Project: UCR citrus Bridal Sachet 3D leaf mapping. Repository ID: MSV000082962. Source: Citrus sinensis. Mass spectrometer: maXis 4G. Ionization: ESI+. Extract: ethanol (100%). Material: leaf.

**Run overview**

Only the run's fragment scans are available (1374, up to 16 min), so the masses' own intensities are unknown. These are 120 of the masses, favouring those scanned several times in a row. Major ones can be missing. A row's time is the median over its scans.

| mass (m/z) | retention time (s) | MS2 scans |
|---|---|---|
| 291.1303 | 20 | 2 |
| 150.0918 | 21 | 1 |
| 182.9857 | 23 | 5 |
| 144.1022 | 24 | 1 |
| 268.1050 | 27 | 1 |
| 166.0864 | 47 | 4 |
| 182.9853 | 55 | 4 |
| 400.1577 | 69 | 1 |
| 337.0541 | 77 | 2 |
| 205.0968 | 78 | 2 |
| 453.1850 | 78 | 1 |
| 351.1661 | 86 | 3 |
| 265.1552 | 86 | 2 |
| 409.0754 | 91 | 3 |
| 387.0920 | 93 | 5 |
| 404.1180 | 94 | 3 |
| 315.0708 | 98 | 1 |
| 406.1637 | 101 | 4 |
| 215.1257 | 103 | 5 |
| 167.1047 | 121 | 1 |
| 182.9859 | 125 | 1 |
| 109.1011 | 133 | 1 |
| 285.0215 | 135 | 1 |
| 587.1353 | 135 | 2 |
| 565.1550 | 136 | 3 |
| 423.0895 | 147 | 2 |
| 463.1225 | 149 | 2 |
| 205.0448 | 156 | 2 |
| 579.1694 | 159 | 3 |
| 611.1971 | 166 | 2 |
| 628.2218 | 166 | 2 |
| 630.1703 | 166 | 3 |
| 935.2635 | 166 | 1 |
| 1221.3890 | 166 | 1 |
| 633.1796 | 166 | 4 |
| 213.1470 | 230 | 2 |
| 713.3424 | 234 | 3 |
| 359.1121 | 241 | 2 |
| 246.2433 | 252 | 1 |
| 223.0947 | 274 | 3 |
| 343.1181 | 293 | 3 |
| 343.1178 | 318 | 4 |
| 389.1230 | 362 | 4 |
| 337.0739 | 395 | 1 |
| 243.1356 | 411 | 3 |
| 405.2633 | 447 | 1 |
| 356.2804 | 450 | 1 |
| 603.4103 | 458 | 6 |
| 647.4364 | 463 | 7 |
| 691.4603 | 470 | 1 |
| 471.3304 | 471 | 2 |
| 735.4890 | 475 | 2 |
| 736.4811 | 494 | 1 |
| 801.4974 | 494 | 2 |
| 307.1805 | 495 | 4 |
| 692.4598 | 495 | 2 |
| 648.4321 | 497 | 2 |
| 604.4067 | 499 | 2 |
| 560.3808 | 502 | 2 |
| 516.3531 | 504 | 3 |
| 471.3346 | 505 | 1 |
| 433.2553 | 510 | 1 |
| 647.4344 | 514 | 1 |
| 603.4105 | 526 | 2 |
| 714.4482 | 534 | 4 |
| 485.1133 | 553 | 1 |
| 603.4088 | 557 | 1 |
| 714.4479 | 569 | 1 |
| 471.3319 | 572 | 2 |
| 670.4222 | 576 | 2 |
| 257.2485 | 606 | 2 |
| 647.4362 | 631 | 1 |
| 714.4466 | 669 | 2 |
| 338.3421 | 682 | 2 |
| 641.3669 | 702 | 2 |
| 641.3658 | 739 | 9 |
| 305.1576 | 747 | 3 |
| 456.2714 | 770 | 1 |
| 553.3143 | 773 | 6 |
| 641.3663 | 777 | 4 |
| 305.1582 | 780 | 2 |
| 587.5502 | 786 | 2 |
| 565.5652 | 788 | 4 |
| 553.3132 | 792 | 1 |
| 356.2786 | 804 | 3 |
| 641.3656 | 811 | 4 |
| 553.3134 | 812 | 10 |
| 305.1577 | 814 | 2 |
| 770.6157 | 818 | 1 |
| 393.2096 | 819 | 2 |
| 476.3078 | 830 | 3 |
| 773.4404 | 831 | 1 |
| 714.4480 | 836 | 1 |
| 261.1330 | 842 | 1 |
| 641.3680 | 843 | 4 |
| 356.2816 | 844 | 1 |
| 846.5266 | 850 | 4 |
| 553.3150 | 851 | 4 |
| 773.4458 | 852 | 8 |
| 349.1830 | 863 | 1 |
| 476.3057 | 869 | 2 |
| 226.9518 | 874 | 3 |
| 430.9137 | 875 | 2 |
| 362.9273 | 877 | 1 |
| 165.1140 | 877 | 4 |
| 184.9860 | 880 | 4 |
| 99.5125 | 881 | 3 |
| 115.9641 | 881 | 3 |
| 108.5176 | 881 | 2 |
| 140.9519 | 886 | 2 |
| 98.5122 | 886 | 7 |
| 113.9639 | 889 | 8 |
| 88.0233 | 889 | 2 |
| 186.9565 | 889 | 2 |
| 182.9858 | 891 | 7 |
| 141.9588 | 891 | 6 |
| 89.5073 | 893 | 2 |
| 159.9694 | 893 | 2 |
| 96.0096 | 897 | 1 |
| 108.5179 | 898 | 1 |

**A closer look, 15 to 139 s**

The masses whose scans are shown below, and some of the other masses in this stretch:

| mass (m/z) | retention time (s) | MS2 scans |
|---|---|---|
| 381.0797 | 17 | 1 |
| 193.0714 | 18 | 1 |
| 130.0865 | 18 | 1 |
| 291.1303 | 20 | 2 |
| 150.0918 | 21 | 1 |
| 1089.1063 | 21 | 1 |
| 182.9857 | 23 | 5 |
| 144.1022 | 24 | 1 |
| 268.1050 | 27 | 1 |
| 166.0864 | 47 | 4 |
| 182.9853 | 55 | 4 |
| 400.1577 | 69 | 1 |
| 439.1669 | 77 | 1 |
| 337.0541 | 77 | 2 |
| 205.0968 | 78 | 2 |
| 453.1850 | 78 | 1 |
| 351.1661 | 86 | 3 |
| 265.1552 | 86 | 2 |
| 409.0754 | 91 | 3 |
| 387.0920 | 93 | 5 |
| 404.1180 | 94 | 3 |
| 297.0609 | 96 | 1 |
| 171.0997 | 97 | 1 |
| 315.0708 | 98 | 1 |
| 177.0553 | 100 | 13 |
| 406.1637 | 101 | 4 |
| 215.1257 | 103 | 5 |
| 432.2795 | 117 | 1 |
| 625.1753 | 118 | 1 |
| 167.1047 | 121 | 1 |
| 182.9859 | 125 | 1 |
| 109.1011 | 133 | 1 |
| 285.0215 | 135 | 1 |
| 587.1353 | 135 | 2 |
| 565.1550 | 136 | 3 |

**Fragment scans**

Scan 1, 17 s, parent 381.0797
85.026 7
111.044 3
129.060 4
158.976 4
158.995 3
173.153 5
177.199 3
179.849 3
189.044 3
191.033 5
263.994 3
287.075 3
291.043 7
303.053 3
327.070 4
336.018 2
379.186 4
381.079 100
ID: Ion formula probably C12H22KO11+. Another ion of the same compound would help confirm this.

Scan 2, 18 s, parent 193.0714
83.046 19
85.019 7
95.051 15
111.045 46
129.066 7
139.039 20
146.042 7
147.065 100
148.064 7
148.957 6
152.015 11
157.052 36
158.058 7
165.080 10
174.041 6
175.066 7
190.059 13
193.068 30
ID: Likely siloxane background ion. Estimated probability 0.95.

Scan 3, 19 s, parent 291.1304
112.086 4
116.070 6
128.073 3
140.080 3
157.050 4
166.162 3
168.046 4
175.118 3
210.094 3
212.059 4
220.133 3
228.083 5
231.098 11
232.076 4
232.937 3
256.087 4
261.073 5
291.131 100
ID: Ion formula probably C10H19N4O6+. This scan alone may not settle the call.

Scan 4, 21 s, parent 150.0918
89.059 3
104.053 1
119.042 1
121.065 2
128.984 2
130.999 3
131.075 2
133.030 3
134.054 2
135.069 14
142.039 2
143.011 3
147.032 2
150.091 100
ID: Likely formula C9H11NO ([M+H]+, ion C9H12NO+).

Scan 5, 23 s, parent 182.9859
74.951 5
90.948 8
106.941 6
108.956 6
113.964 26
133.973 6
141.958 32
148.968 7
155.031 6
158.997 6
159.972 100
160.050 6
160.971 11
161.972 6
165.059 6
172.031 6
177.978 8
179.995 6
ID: Ion formula probably C9H4NaOS+. This scan alone may not settle the call. Much of the strong signal is not assigned to this ion.

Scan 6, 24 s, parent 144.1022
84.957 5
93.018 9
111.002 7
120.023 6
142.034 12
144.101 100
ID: Ion formula probably C7H14NO2+.

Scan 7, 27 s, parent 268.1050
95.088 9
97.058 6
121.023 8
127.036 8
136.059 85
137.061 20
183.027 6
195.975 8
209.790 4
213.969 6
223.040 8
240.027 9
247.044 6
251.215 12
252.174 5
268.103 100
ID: The ion is C10H14N5O4+. This scan alone may not settle the call. Estimated probability 0.95.
Structure candidates for C10H13N5O4 [M+H]+, most likely first:
  Adenosine, Nc1ncnc2c1ncn2C1OC(CO)C(O)C1O, p=27%
  not listed, p=73%
Assigned peaks:
  268.103: C10H14N5O4+ precursor
  136.059: C4H10NO4+ (C6H4N4 lost)
  121.023: C2H5N2O4+ (C8H9N3 lost)

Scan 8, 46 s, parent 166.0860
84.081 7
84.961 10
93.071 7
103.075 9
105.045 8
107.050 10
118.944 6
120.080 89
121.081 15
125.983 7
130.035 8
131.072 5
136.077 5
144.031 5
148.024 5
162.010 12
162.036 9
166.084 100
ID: The ion is C9H12NO2+. Estimated probability 1.00.
Structure candidates for C9H8O2 [M+NH4]+, most likely first:
  Cinnamic acid, O=C(O)C=Cc1ccccc1, p=22%
  not listed, p=78%
Assigned peaks:
  166.084: C9H12NO2+ precursor
  120.080: C8H10N+ (CH2O2 lost)
  107.050: C7H7O+ (C2H5NO lost)
  93.071: C7H9+ (C2H3NO2 lost)
  84.081: C5H10N+ (C4H2O2 lost)

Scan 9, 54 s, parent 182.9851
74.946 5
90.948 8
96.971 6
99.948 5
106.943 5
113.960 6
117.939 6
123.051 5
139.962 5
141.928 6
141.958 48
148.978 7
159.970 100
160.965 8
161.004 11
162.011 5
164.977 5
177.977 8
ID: Likely inorganic or metal-containing ion. Estimated probability 0.80.

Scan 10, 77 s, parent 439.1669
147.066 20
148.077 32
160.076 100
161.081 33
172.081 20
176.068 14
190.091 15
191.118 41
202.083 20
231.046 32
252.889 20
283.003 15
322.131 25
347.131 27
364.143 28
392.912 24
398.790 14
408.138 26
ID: Likely formula C20H26N2O9 ([M+H]+, ion C20H27N2O9+). This scan alone may not settle the call. Estimated probability 0.86.
Structure candidates for C20H26N2O9 [M+H]+, most likely first:
  CNCCc1c[nH]c2ccc(OC3OC(COC(=O)CC(=O)O)C(O)C(O)C3O)cc12 (in silico), p=14%
  not listed, p=86%
Assigned peaks:
  347.131: C15H23O9+ (C5H4N2 lost)
  231.046: C4H11N2O9+
  191.118: C11H15N2O+
  176.068: C10H10NO2+
  160.076: C10H10NO+
  148.077: C9H10NO+
  147.066: C6H11O4+

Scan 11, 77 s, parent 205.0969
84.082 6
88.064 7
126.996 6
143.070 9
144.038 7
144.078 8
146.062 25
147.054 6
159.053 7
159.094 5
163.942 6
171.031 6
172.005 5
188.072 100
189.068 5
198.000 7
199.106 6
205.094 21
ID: Likely formula C11H12N2O2 ([M+H]+, ion C11H13N2O2+).

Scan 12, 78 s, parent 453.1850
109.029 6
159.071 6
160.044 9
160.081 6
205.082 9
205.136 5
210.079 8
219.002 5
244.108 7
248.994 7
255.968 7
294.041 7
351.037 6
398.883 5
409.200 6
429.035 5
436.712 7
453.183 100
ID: The ion is C21H29N2O9+. This scan alone may not settle the call.

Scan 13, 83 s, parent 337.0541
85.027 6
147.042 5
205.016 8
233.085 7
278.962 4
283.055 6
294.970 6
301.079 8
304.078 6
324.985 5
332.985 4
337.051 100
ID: The ion is C13H14NaO9+. Another ion of the same compound would help confirm this.

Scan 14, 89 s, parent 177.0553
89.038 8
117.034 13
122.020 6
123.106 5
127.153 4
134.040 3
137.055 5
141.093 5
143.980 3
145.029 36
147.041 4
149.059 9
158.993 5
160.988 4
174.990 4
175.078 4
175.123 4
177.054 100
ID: Likely formula C10H8O3 ([M+H]+, ion C10H9O3+). Estimated probability 0.90.
Assigned peaks:
  177.054: C10H9O3+ precursor
  149.059: C9H9O2+ (CO lost)
  145.029: C9H5O2+ (CH4O lost)
  117.034: C8H5O+ (C2H4O2 lost)
  89.038: C7H5+ (C3H4O3 lost)

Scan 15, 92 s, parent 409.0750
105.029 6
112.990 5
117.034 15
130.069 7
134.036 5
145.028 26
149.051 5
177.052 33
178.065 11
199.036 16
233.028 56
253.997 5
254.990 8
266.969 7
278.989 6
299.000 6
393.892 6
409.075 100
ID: Ion formula probably C16H18NaO11+. Estimated probability 0.55.
Structure candidates for C16H18O11 [M+Na]+, most likely first:
  O-Feruloylgalactaric acid, COc1cc(C=CC(=O)OC(C(=O)O)C(O)C(O)C(O)C(=O)O)ccc1O, p=18%
  COc1cc(C=CC(=O)OC(C(O)C(=O)O)C(O)C(O)C(=O)O)ccc1O (in silico), p=3%
  not listed, p=79%
Assigned peaks:
  409.075: C16H18NaO11+ precursor
  233.028: C8H9O8+ (C8H9NaO3 lost)
  199.036: C10H8NaO3+
  177.052: C8H10NaO3+
  145.028: C9H5O2+
  117.034: C8H5O+
  105.029: C5H6NaO+

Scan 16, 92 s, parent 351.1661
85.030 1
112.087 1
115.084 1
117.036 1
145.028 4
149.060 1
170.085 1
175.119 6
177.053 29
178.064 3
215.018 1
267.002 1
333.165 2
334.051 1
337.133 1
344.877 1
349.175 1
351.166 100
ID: Likely formula C16H22N4O5 ([M+H]+, ion C16H23N4O5+). Estimated probability 0.93. Class: Carboxylic acids and derivatives.
Structure candidates for C16H22N4O5 [M+H]+, most likely first:
  COc1cc(C=CC(=O)NC(CCCNC(=N)N)C(=O)O)ccc1O (in silico), p=20%
  COc1ccc(C=CC(=O)NC(CCCN=C(N)N)C(=O)O)cc1O, p=6%
  not listed, p=74%
Assigned peaks:
  351.166: C16H23N4O5+ precursor
  178.064: C13H8N+
  177.053: C10H9O3+ (C6H14N4O2 lost)
  175.119: C6H15N4O2+ (C10H8O3 lost)
  145.028: C9H5O2+

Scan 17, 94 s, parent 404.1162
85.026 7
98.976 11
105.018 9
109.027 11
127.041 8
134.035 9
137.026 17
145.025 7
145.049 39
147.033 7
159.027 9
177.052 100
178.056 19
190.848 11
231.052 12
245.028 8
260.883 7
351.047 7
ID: Ion formula probably C16H22NO11+. Another ion of the same compound would help confirm this. Much of the strong signal is not assigned to this ion.

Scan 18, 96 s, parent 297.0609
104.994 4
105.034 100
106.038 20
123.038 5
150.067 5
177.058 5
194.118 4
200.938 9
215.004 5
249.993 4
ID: Ranked ion formulas (unconfirmed): C10H13F3N2O3P+, score 0.15; C14H9N4O4+, score 0.14.

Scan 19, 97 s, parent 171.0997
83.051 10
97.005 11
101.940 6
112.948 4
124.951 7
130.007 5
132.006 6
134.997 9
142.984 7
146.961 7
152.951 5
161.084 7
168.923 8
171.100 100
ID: Ion formula probably C7H16NaO3+. Another ion of the same compound would help confirm this.

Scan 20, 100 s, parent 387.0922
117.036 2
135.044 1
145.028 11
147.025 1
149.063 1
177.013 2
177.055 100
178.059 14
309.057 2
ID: Tentatively O-Feruloylgalactaric acid, COc1cc(C=CC(=O)OC(C(=O)O)C(O)C(O)C(O)C(=O)O)ccc1O (C16H18O11, [M+H]+). Estimated probability 0.50.
Structure candidates for C16H18O11 [M+H]+, most likely first:
  O-Feruloylgalactaric acid, COc1cc(C=CC(=O)OC(C(=O)O)C(O)C(O)C(O)C(=O)O)ccc1O, p=50%
  not listed, p=50%
Assigned peaks:
  177.055: C10H9O3+
  145.028: C9H5O2+

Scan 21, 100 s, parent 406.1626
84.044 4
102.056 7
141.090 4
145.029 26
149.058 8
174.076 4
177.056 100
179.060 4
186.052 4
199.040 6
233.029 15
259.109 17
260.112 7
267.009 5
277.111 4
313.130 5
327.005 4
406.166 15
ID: Ion formula probably C24H24NO5+. This scan alone may not settle the call. Estimated probability 0.82.
Assigned peaks:
  406.166: C24H24NO5+ precursor
  259.109: C19H15O+ (C5H9NO4 lost)
  199.040: C12H7O3+
  174.076: C7H12NO4+
  149.058: C9H9O2+
  145.029: C9H5O2+
  141.090: C8H13O2+
  84.044: C4H6NO+

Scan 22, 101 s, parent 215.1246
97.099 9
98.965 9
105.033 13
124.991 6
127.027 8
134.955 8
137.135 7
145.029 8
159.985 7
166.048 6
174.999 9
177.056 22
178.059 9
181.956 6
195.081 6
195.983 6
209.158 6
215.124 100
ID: The ion is C9H20NaO4+. Another ion of the same compound would help confirm this.

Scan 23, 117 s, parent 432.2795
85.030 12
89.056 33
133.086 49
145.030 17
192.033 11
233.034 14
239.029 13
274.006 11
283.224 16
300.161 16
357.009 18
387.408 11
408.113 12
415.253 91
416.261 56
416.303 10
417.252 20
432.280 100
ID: Ion formula probably C18H42NO10+. This scan alone may not settle the call.

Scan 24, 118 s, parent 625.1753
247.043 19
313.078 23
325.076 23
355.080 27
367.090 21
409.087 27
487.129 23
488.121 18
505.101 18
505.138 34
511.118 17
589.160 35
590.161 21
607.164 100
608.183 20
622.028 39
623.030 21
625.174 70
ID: Ion formula probably C28H33O16+. Estimated probability 0.87.
Assigned peaks:
  625.174: C28H33O16+ precursor
  607.164: C28H31O15+ (H2O lost)
  511.118: C26H23O11+
  487.129: C17H27O16+ (C11H6 lost)
  355.080: C19H15O7+
  325.076: C11H17O11+
  313.078: C10H17O11+
  247.043: C9H11O8+

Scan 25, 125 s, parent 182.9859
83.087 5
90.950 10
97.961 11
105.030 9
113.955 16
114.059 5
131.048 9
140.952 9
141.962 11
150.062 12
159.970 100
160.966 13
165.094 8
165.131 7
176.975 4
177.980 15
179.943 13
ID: Likely inorganic or metal-containing ion. This scan alone may not settle the call. Estimated probability 0.77.

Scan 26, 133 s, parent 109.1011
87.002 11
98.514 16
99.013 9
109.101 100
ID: Ion formula probably C8H13+. This scan alone may not settle the call.

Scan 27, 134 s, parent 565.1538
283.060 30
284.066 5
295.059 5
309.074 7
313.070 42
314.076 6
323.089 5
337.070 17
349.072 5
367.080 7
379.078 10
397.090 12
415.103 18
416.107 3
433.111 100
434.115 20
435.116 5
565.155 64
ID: Likely formula C26H28O14 ([M+H]+, ion C26H29O14+). Estimated probability 1.00. Class: Flavonoids.
Structure candidates for C26H28O14 [M+H]+, most likely first:
  Isovitexin 2''-O-arabinoside, O=c1cc(-c2ccc(O)cc2)oc2cc(O)c(C3OC(CO)C(O)C(O)C3OC3OCC(O)C(O)C3O)c(O)c12, p=10%
  O=c1cc(-c2ccc(O)cc2)oc2c(C3OC(CO)C(O)C(O)C3OC3OCC(O)C(O)C3O)c(O)cc(O)c12, p=6%
  O=c1cc(-c2ccc(O)cc2)oc2c(C3OC(CO)C(O)C(O)C3OC3OC(CO)C(O)C3O)c(O)cc(O)c12, p=4%
  not listed, p=80%
Assigned peaks:
  565.155: C26H29O14+ precursor
  433.111: C21H21O10+ (C5H8O4 lost)
  397.090: C21H17O8+ (C5H12O6 lost)
  367.080: C20H15O7+ (C6H14O7 lost)
  349.072: C13H17O11+
  337.070: C19H13O6+
  323.089: C19H15O5+
  313.070: C17H13O6+
  309.074: C18H13O5+
  295.059: C17H11O5+
  283.060: C16H11O5+

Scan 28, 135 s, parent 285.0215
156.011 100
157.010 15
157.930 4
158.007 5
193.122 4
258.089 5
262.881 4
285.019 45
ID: Likely Sulfaclozine, Nc1ccc(S(=O)(=O)Nc2cncc(Cl)n2)cc1 or a close isomer (C10H9ClN4O2S, [M+H]+). Estimated probability 0.80. Class: Benzene and substituted derivatives. This scan alone may not settle the call.
Assigned peaks:
  285.019: C10H10ClN4O2S+ precursor
  156.011: C6H6NO2S+ (C4H4ClN3 lost)

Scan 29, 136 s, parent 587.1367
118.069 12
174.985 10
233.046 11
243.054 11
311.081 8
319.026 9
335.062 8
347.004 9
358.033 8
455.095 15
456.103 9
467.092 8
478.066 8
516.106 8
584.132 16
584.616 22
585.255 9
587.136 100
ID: Elutes with scan 27, and together they fit one molecule, C26H28O14, as [M+H]+ there and [M+Na]+ here. The ion is then C26H28NaO14+.
Assigned peaks:
  587.136: C26H28NaO14+ precursor
  335.062: C12H15O11+
  233.046: C12H9O5+

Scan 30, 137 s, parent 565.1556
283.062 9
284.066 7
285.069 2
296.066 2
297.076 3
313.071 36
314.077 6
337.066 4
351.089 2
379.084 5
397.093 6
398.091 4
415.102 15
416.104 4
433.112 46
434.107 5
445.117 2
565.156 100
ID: Likely formula C26H28O14 ([M+H]+, ion C26H29O14+). Estimated probability 0.96. Class: Flavonoids.
Structure candidates for C26H28O14 [M+H]+, most likely first:
  Isovitexin 2''-O-arabinoside, O=c1cc(-c2ccc(O)cc2)oc2cc(O)c(C3OC(CO)C(O)C(O)C3OC3OCC(O)C(O)C3O)c(O)c12, p=10%
  O=c1cc(-c2ccc(O)cc2)oc2c(C3OC(CO)C(O)C(O)C3OC3OCC(O)C(O)C3O)c(O)cc(O)c12, p=6%
  O=c1cc(-c2ccc(O)cc2)oc2c(C3OC(CO)C(O)C(O)C3OC3OC(CO)C(O)C3O)c(O)cc(O)c12, p=4%
  not listed, p=80%
Assigned peaks:
  565.156: C26H29O14+ precursor
  433.112: C21H21O10+ (C5H8O4 lost)
  415.102: C21H19O9+ (C5H10O5 lost)
  379.084: C14H19O12+ (C12H10O2 lost)
  313.071: C17H13O6+
  297.076: C17H13O5+
  283.062: C16H11O5+

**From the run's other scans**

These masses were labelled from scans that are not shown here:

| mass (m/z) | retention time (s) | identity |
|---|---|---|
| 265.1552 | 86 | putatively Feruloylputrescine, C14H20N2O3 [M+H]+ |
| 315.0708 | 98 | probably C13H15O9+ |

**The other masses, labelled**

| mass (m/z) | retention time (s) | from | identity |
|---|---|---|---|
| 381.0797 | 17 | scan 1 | tentatively C12H22KO11+ |
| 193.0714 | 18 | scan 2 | probably a siloxane background ion |
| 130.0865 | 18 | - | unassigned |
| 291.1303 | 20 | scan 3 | tentatively C10H19N4O6+ |
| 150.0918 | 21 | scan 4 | probably C9H11NO [M+H]+ |
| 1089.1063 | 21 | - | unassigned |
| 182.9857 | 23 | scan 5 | tentatively C9H4NaOS+ (the spectrum may be mixed) |
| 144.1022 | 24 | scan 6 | tentatively C7H14NO2+ |
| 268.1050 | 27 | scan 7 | probably C10H14N5O4+ |
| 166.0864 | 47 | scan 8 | C9H12NO2+ |
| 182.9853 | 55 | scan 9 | probably an inorganic or metal-containing ion |
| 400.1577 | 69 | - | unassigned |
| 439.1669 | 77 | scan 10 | probably C20H26N2O9 [M+H]+ |
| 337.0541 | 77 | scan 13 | probably C13H14NaO9+ |
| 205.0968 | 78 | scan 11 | probably C11H12N2O2 [M+H]+ |
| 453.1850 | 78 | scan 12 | probably C21H29N2O9+ |
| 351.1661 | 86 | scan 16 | probably C16H22N4O5 [M+H]+ |
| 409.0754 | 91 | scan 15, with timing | probably [M+Na]+ of the molecule that gives 387.0920 (tentatively O-Feruloylgalactaric acid) |
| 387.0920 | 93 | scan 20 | tentatively O-Feruloylgalactaric acid, C16H18O11 [M+H]+ |
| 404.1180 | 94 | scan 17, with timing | probably [M+NH4]+ of the molecule that gives 387.0920 (tentatively O-Feruloylgalactaric acid) |
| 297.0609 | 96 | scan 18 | unassigned |
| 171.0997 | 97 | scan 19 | tentatively C7H16NaO3+ |
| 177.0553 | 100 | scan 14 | probably C10H8O3 [M+H]+ |
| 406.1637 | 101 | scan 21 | tentatively C24H24NO5+ |
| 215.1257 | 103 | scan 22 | probably C9H20NaO4+ |
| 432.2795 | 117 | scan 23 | tentatively C18H42NO10+ |
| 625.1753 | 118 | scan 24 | tentatively C28H33O16+ |
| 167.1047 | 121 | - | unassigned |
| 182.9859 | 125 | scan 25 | probably an inorganic or metal-containing ion |
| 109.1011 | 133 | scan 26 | tentatively C8H13+ |
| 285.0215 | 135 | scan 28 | likely Sulfaclozine or an isomer, C10H9ClN4O2S [M+H]+, often an added standard |
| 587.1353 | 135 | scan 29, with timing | probably [M+Na]+ of the molecule that gives 565.1550 (C26H28O14) |
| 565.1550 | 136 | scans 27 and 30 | probably C26H28O14 [M+H]+ |

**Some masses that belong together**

- At 93 s, 3 masses probably come from one molecule, tentatively O-Feruloylgalactaric acid (C16H18O11): 387.0920 [M+H]+, 409.0754 [M+Na]+ and 404.1180 [M+NH4]+.
- At 136 s, 2 masses probably come from one molecule, C26H28O14: 565.1550 [M+H]+ and 587.1353 [M+Na]+.